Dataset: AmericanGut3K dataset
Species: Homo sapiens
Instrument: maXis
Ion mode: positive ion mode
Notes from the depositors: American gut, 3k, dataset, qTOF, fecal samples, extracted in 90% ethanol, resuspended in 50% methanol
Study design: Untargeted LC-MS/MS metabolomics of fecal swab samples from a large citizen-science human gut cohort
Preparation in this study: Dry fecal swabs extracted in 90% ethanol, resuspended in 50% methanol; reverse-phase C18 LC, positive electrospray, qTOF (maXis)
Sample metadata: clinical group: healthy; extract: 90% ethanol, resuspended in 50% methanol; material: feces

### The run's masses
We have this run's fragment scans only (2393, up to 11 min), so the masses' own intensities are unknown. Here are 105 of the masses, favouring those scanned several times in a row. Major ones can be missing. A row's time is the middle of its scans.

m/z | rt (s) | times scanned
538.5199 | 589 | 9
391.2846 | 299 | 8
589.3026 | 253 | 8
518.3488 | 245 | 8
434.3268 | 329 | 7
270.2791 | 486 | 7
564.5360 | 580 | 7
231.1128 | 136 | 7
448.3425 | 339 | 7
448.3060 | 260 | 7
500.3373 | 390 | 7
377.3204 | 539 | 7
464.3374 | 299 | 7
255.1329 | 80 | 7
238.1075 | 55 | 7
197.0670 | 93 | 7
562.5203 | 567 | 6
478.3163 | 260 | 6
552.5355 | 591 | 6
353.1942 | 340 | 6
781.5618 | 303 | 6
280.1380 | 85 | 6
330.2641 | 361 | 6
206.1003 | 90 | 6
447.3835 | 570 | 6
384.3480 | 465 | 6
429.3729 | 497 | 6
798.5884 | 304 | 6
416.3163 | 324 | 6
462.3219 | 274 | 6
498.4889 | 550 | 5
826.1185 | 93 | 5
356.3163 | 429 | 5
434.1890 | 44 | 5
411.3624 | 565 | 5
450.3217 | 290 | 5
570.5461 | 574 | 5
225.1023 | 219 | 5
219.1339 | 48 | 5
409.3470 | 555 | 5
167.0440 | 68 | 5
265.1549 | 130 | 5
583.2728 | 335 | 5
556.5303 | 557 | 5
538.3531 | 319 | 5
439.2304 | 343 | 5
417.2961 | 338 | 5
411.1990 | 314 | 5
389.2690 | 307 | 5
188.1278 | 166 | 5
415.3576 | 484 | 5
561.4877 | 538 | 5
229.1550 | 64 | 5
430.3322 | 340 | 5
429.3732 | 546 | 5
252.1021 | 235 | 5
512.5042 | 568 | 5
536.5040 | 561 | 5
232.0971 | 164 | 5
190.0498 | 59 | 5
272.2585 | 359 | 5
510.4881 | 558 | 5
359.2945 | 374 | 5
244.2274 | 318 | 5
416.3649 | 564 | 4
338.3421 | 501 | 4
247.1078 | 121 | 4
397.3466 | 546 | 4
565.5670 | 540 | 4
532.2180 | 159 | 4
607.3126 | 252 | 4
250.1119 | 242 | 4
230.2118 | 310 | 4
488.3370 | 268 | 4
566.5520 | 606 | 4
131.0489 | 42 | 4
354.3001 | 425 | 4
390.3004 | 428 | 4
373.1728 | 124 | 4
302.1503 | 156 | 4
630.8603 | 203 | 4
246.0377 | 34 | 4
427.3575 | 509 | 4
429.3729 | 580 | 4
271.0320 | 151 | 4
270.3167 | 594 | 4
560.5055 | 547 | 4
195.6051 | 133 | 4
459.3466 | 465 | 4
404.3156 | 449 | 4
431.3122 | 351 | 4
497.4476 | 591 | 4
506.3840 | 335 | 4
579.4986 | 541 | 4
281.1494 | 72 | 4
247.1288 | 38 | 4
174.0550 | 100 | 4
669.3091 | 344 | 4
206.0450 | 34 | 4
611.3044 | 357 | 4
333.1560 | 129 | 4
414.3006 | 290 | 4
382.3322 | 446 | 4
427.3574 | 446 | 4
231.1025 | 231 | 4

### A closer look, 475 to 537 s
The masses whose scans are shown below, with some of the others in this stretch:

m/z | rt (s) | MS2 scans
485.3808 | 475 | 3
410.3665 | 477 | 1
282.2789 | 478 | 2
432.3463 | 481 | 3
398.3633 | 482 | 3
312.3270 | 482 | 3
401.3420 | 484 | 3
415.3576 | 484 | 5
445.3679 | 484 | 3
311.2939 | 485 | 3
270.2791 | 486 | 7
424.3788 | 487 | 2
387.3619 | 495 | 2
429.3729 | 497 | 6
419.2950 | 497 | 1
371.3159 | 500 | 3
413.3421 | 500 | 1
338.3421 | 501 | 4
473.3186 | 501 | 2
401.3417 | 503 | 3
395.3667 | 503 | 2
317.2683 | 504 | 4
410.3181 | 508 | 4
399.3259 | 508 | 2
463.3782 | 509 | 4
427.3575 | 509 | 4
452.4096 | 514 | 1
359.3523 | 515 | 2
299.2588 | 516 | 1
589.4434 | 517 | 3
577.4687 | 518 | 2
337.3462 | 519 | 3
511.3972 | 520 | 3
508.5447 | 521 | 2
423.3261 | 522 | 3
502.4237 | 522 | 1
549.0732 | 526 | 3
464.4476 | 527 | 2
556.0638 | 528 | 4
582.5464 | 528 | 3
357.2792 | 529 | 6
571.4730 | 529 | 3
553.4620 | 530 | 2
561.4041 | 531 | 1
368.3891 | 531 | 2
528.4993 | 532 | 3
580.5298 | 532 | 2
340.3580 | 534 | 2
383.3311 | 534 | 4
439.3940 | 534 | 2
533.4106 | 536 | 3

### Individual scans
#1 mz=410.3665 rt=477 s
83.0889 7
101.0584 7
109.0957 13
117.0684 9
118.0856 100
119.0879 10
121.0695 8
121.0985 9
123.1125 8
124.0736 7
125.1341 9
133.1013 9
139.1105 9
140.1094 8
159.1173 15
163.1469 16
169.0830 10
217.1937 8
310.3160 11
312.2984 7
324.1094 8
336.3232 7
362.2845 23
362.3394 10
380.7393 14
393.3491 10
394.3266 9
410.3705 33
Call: Low-mass fragments fit 133.1013 C10H13+, 118.0856 C5H12NO2+.

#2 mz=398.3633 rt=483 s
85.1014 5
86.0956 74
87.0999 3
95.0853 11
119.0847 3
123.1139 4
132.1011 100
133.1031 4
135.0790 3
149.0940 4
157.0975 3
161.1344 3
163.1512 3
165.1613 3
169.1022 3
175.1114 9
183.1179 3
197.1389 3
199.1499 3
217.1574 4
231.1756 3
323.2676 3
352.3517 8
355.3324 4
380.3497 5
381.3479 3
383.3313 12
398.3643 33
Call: Likely formula C24H47NO3 ([M+H]+, ion C24H48NO3+). Estimated probability 0.94. Class: Carboxylic acids and derivatives.
Structure candidates for C24H47NO3 [M+H]+, most likely first: 4-methyl-2-(octadecanoylamino)pentanoic acid, CCCCCCCCCCCCCCCCCC(=O)NC(CC(C)C)C(=O)O, p=0.35 | 3-methyl-2-(octadecanoylamino)pentanoic acid, CCCCCCCCCCCCCCCCCC(=O)NC(C(=O)O)C(C)CC, p=0.05 | something else, p=0.60
Peak formulas, by exact mass: m/z 85.1014 C6H13+ | m/z 86.0956 C5H12N+ | m/z 95.0853 C7H11+ | m/z 132.1011 C6H14NO2+ | m/z 175.1114 C12H15O+ | m/z 398.3643 precursor

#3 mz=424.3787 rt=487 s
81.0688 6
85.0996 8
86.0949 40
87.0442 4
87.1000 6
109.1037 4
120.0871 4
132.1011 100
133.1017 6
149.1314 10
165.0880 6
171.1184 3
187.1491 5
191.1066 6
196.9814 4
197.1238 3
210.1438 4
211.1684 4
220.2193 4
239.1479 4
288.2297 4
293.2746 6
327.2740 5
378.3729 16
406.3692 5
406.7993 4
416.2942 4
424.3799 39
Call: Likely formula C26H49NO3 ([M+H]+, ion C26H50NO3+). Estimated probability 0.94.
Peak formulas, by exact mass: m/z 81.0688 C6H9+ | m/z 132.1011 C6H14NO2+ | m/z 149.1314 C11H17+ | m/z 191.1066 C12H15O2+ | m/z 378.3729 C25H48NO+ (loss of CH2O2) | m/z 424.3799 precursor

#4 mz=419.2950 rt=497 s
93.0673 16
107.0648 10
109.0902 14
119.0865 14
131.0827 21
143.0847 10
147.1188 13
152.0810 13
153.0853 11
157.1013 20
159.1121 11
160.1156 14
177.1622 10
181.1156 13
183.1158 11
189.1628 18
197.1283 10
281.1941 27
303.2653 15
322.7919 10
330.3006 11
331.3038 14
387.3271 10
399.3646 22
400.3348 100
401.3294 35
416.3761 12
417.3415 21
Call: Low-mass fragments fit 159.1121 C7H15N2O2+, 157.1013 C12H13+, 143.0847 C11H11+.

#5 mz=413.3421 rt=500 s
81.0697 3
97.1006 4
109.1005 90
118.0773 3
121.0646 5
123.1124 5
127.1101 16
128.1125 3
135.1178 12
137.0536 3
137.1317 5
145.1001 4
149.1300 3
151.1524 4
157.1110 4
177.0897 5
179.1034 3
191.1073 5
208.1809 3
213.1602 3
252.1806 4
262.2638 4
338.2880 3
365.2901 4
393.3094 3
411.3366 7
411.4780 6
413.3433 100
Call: Low-mass fragments fit 137.1317 C10H17+, 121.0646 C8H9O+, 109.1005 C8H13+. Formula candidates: C28H45O2+, score 0.45.

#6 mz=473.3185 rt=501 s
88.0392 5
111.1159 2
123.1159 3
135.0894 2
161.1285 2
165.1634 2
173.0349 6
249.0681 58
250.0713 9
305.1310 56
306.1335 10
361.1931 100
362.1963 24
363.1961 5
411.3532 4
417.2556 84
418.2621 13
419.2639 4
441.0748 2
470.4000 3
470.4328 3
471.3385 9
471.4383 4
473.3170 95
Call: Likely formula C29H45O3P ([M+H]+, ion C29H46O3P+). Estimated probability 0.92. Class: Benzene and substituted derivatives.
Structure candidates for C29H45O3P [M+H]+, most likely first: CC(C)(C)c1ccc(OP(C)(=O)Oc2ccc(C(C)(C)C)cc2C(C)(C)C)c(C(C)(C)C)c1, p=0.25 | bis(2,4-ditert-butylphenyl) methyl phosphite, COP(Oc1ccc(C(C)(C)C)cc1C(C)(C)C)Oc1ccc(C(C)(C)C)cc1C(C)(C)C, p=0.14 | Cc1cc(C(C)(C)C)c(OP(O)Oc2ccc(C(C)(C)C)cc2C(C)(C)C)c(C(C)(C)C)c1, p=0.11 | something else, p=0.50
Peak formulas, by exact mass: m/z 173.0349 C7H10O3P+ | m/z 361.1931 C21H30O3P+ (loss of C8H16) | m/z 417.2556 C25H38O3P+ (loss of C4H8) | m/z 418.2621 C25H39O3P+• | m/z 473.3170 precursor

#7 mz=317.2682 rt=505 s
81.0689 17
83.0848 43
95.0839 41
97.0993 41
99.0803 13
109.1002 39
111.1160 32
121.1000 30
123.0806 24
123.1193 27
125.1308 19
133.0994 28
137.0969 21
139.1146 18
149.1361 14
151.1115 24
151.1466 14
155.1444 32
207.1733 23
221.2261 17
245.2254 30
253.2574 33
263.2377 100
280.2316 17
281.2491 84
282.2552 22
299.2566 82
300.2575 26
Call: Ion formula C18H37O4+; adduct and structure open. A better scan would help confirm this.

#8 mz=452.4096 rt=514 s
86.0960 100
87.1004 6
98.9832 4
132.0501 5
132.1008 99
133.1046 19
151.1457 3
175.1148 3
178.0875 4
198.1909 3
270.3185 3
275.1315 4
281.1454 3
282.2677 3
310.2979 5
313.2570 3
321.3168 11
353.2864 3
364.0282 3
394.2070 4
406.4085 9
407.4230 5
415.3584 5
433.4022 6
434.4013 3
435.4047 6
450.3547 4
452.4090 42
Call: Likely formula C28H53NO3 ([M+H]+, ion C28H54NO3+). Estimated probability 0.98. Class: Carboxylic acids and derivatives.
Peak formulas, by exact mass: m/z 86.0960 C5H12N+ | m/z 132.1008 C6H14NO2+ | m/z 452.4090 precursor

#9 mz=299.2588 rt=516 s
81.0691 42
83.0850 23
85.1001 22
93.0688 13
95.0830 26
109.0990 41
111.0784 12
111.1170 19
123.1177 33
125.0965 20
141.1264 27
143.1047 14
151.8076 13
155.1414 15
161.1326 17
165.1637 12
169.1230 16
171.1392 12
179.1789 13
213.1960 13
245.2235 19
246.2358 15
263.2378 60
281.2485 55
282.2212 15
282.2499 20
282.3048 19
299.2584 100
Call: Tentative composition C18H35O3+.

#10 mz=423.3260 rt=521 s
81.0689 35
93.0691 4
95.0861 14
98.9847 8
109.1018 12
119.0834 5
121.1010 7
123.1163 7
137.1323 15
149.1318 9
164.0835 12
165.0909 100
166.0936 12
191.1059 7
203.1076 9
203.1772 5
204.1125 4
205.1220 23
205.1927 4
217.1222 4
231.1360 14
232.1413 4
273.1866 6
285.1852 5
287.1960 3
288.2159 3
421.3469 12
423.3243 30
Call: Ion formula C29H43O2+; adduct and structure open. Estimated probability 1.00. Class: Prenol lipids.
Peak formulas, by exact mass: m/z 81.0689 C6H9+ | m/z 95.0861 C7H11+ | m/z 109.1018 C8H13+ | m/z 121.1010 C9H13+ | m/z 123.1163 C9H15+ | m/z 137.1323 C10H17+ | m/z 149.1318 C11H17+ | m/z 164.0835 C10H12O2+• | m/z 165.0909 C10H13O2+ | m/z 191.1059 C12H15O2+ | m/z 205.1220 C13H17O2+ | m/z 217.1222 C14H17O2+ | m/z 285.1852 C19H25O2+ (loss of C10H18) | m/z 423.3243 precursor

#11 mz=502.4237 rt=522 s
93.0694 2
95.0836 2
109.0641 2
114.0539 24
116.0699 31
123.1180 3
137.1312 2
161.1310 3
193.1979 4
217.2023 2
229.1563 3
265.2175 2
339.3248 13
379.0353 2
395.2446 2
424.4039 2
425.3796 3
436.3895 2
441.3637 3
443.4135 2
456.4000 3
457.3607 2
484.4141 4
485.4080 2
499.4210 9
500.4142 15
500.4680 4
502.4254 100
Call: Low-mass fragments fit 116.0699 C5H10NO2+, 109.0641 C7H9O+, 93.0694 C7H9+.

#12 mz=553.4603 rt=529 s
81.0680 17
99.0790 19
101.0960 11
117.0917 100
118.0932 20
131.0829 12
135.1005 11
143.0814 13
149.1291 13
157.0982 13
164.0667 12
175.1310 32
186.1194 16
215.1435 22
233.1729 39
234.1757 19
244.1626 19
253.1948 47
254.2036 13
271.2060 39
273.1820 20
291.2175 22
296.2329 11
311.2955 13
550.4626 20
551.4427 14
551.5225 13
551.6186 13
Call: Low-mass fragments fit 143.0814 C6H11N2O2+, 101.0960 C6H13O+.

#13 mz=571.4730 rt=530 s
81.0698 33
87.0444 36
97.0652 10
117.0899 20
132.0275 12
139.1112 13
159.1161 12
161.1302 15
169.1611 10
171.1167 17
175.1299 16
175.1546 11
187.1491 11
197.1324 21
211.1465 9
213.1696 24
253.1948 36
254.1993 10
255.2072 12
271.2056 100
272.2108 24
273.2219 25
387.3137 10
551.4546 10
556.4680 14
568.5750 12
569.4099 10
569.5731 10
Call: Tentative composition C37H63O4+. Estimated probability 0.78.
Peak formulas, by exact mass: m/z 81.0698 C6H9+ | m/z 87.0444 C4H7O2+ | m/z 97.0652 C6H9O+ | m/z 117.0899 C6H13O2+ | m/z 139.1112 C9H15O+ | m/z 159.1161 C12H15+ | m/z 171.1167 C13H15+ | m/z 197.1324 C15H17+ | m/z 253.1948 C19H25+ | m/z 271.2056 C19H27O+

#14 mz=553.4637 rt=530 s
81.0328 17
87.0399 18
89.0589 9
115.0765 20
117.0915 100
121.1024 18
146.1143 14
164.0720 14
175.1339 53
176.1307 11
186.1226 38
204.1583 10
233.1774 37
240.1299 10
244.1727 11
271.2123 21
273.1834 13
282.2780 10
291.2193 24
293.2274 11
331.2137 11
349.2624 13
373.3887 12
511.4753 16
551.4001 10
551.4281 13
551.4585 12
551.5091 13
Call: Tentative composition C37H61O3+. Another ion of the same compound would help confirm this. Some main peaks are unassigned, so the spectrum may be mixed.

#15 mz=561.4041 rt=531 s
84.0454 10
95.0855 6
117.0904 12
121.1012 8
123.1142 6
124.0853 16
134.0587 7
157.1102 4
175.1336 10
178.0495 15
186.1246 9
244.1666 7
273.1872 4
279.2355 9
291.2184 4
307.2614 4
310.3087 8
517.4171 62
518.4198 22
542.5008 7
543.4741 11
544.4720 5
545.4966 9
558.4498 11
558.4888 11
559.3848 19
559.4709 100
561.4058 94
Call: Low-mass fragments fit 121.1012 C9H13+, 117.0904 C6H13O2+, 95.0855 C7H11+.

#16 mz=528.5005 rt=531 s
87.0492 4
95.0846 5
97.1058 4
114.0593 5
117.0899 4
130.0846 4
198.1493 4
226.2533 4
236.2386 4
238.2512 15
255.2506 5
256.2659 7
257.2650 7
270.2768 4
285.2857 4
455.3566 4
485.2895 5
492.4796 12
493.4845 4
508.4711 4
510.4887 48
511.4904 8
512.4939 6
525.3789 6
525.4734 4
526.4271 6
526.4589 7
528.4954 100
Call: Likely the lipid Cer 32:0;O3 (C32H65NO4, [M+H]+).

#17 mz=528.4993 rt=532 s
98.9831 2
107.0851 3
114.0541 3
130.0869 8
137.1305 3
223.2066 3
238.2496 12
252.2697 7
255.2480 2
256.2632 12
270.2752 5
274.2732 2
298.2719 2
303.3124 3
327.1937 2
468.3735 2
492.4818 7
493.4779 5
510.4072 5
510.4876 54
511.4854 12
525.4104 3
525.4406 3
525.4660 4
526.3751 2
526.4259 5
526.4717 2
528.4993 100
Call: Likely formula C32H65NO4 ([M+H]+, ion C32H66NO4+). Estimated probability 0.77.
Peak formulas, by exact mass: m/z 107.0851 C8H11+ | m/z 114.0541 C5H8NO2+ | m/z 130.0869 C6H12NO2+ | m/z 256.2632 C16H34NO+ | m/z 274.2732 C16H36NO2+ | m/z 510.4876 C32H64NO3+ (loss of H2O) | m/z 528.4993 precursor

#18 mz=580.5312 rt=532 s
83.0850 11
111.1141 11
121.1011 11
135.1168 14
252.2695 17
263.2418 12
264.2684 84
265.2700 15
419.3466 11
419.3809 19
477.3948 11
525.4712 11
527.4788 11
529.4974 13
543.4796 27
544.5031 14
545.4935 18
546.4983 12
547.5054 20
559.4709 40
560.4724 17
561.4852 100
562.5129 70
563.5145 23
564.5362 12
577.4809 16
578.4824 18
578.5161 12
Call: Tentative composition C36H70NO4+.

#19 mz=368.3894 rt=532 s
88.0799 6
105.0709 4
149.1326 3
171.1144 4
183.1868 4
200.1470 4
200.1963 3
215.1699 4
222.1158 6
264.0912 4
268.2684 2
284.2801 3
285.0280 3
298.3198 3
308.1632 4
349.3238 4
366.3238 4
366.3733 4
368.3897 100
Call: Tentative composition C24H50NO+. A better scan would help confirm this.

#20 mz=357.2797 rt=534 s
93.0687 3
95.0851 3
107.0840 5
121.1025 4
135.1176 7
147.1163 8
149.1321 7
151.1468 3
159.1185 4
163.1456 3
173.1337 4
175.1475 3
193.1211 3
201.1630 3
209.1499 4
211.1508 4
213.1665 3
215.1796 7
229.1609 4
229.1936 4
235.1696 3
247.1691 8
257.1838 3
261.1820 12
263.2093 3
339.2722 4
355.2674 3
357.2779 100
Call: Ion formula C24H37O2+; adduct and structure open.

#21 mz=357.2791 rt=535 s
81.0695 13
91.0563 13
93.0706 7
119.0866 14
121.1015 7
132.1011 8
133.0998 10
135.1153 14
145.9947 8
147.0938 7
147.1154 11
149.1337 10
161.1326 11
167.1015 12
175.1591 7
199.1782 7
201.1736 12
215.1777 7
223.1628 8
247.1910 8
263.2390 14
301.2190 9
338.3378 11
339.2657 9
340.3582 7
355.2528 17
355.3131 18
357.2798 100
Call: Tentative composition C24H37O2+.

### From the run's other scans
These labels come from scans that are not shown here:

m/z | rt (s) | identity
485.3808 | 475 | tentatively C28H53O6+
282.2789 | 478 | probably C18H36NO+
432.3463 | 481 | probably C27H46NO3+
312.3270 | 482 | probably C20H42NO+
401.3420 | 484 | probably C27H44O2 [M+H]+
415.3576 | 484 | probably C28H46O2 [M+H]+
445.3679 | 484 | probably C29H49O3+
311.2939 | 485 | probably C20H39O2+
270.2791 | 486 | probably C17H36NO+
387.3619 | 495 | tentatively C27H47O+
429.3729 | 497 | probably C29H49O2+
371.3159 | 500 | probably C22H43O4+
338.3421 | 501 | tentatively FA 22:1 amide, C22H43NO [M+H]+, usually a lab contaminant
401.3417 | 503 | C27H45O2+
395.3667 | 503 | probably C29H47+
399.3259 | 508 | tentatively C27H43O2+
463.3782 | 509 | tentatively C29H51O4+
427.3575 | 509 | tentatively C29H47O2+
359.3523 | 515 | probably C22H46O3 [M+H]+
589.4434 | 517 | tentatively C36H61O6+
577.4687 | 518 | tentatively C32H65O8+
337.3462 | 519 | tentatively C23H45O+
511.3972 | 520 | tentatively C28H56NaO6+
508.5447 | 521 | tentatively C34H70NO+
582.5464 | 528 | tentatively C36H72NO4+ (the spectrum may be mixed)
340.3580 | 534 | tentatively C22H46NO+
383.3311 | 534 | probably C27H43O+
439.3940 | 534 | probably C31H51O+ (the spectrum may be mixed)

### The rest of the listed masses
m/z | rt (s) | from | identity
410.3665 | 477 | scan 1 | not assigned
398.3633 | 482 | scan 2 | probably C24H47NO3 [M+H]+
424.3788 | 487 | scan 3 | probably C26H49NO3 [M+H]+
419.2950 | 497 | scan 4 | not assigned
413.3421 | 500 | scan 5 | not assigned
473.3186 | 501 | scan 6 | probably C29H45O3P [M+H]+
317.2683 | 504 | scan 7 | probably C18H37O4+
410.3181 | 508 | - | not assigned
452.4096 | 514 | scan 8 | probably C28H53NO3 [M+H]+
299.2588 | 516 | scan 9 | tentatively C18H35O3+
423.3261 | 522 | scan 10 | C29H43O2+
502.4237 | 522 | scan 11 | not assigned
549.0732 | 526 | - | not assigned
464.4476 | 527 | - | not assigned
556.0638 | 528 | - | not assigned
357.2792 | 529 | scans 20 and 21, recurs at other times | probably C24H37O2+ (perhaps background, or a peak's tail)
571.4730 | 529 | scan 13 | tentatively C37H63O4+
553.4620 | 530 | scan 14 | tentatively C37H61O3+ (the spectrum may be mixed)
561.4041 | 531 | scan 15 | not assigned
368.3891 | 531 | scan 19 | tentatively C24H50NO+
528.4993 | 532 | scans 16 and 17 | likely Cer 32:0;O3, C32H65NO4 [M+H]+
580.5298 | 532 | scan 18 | tentatively C36H70NO4+
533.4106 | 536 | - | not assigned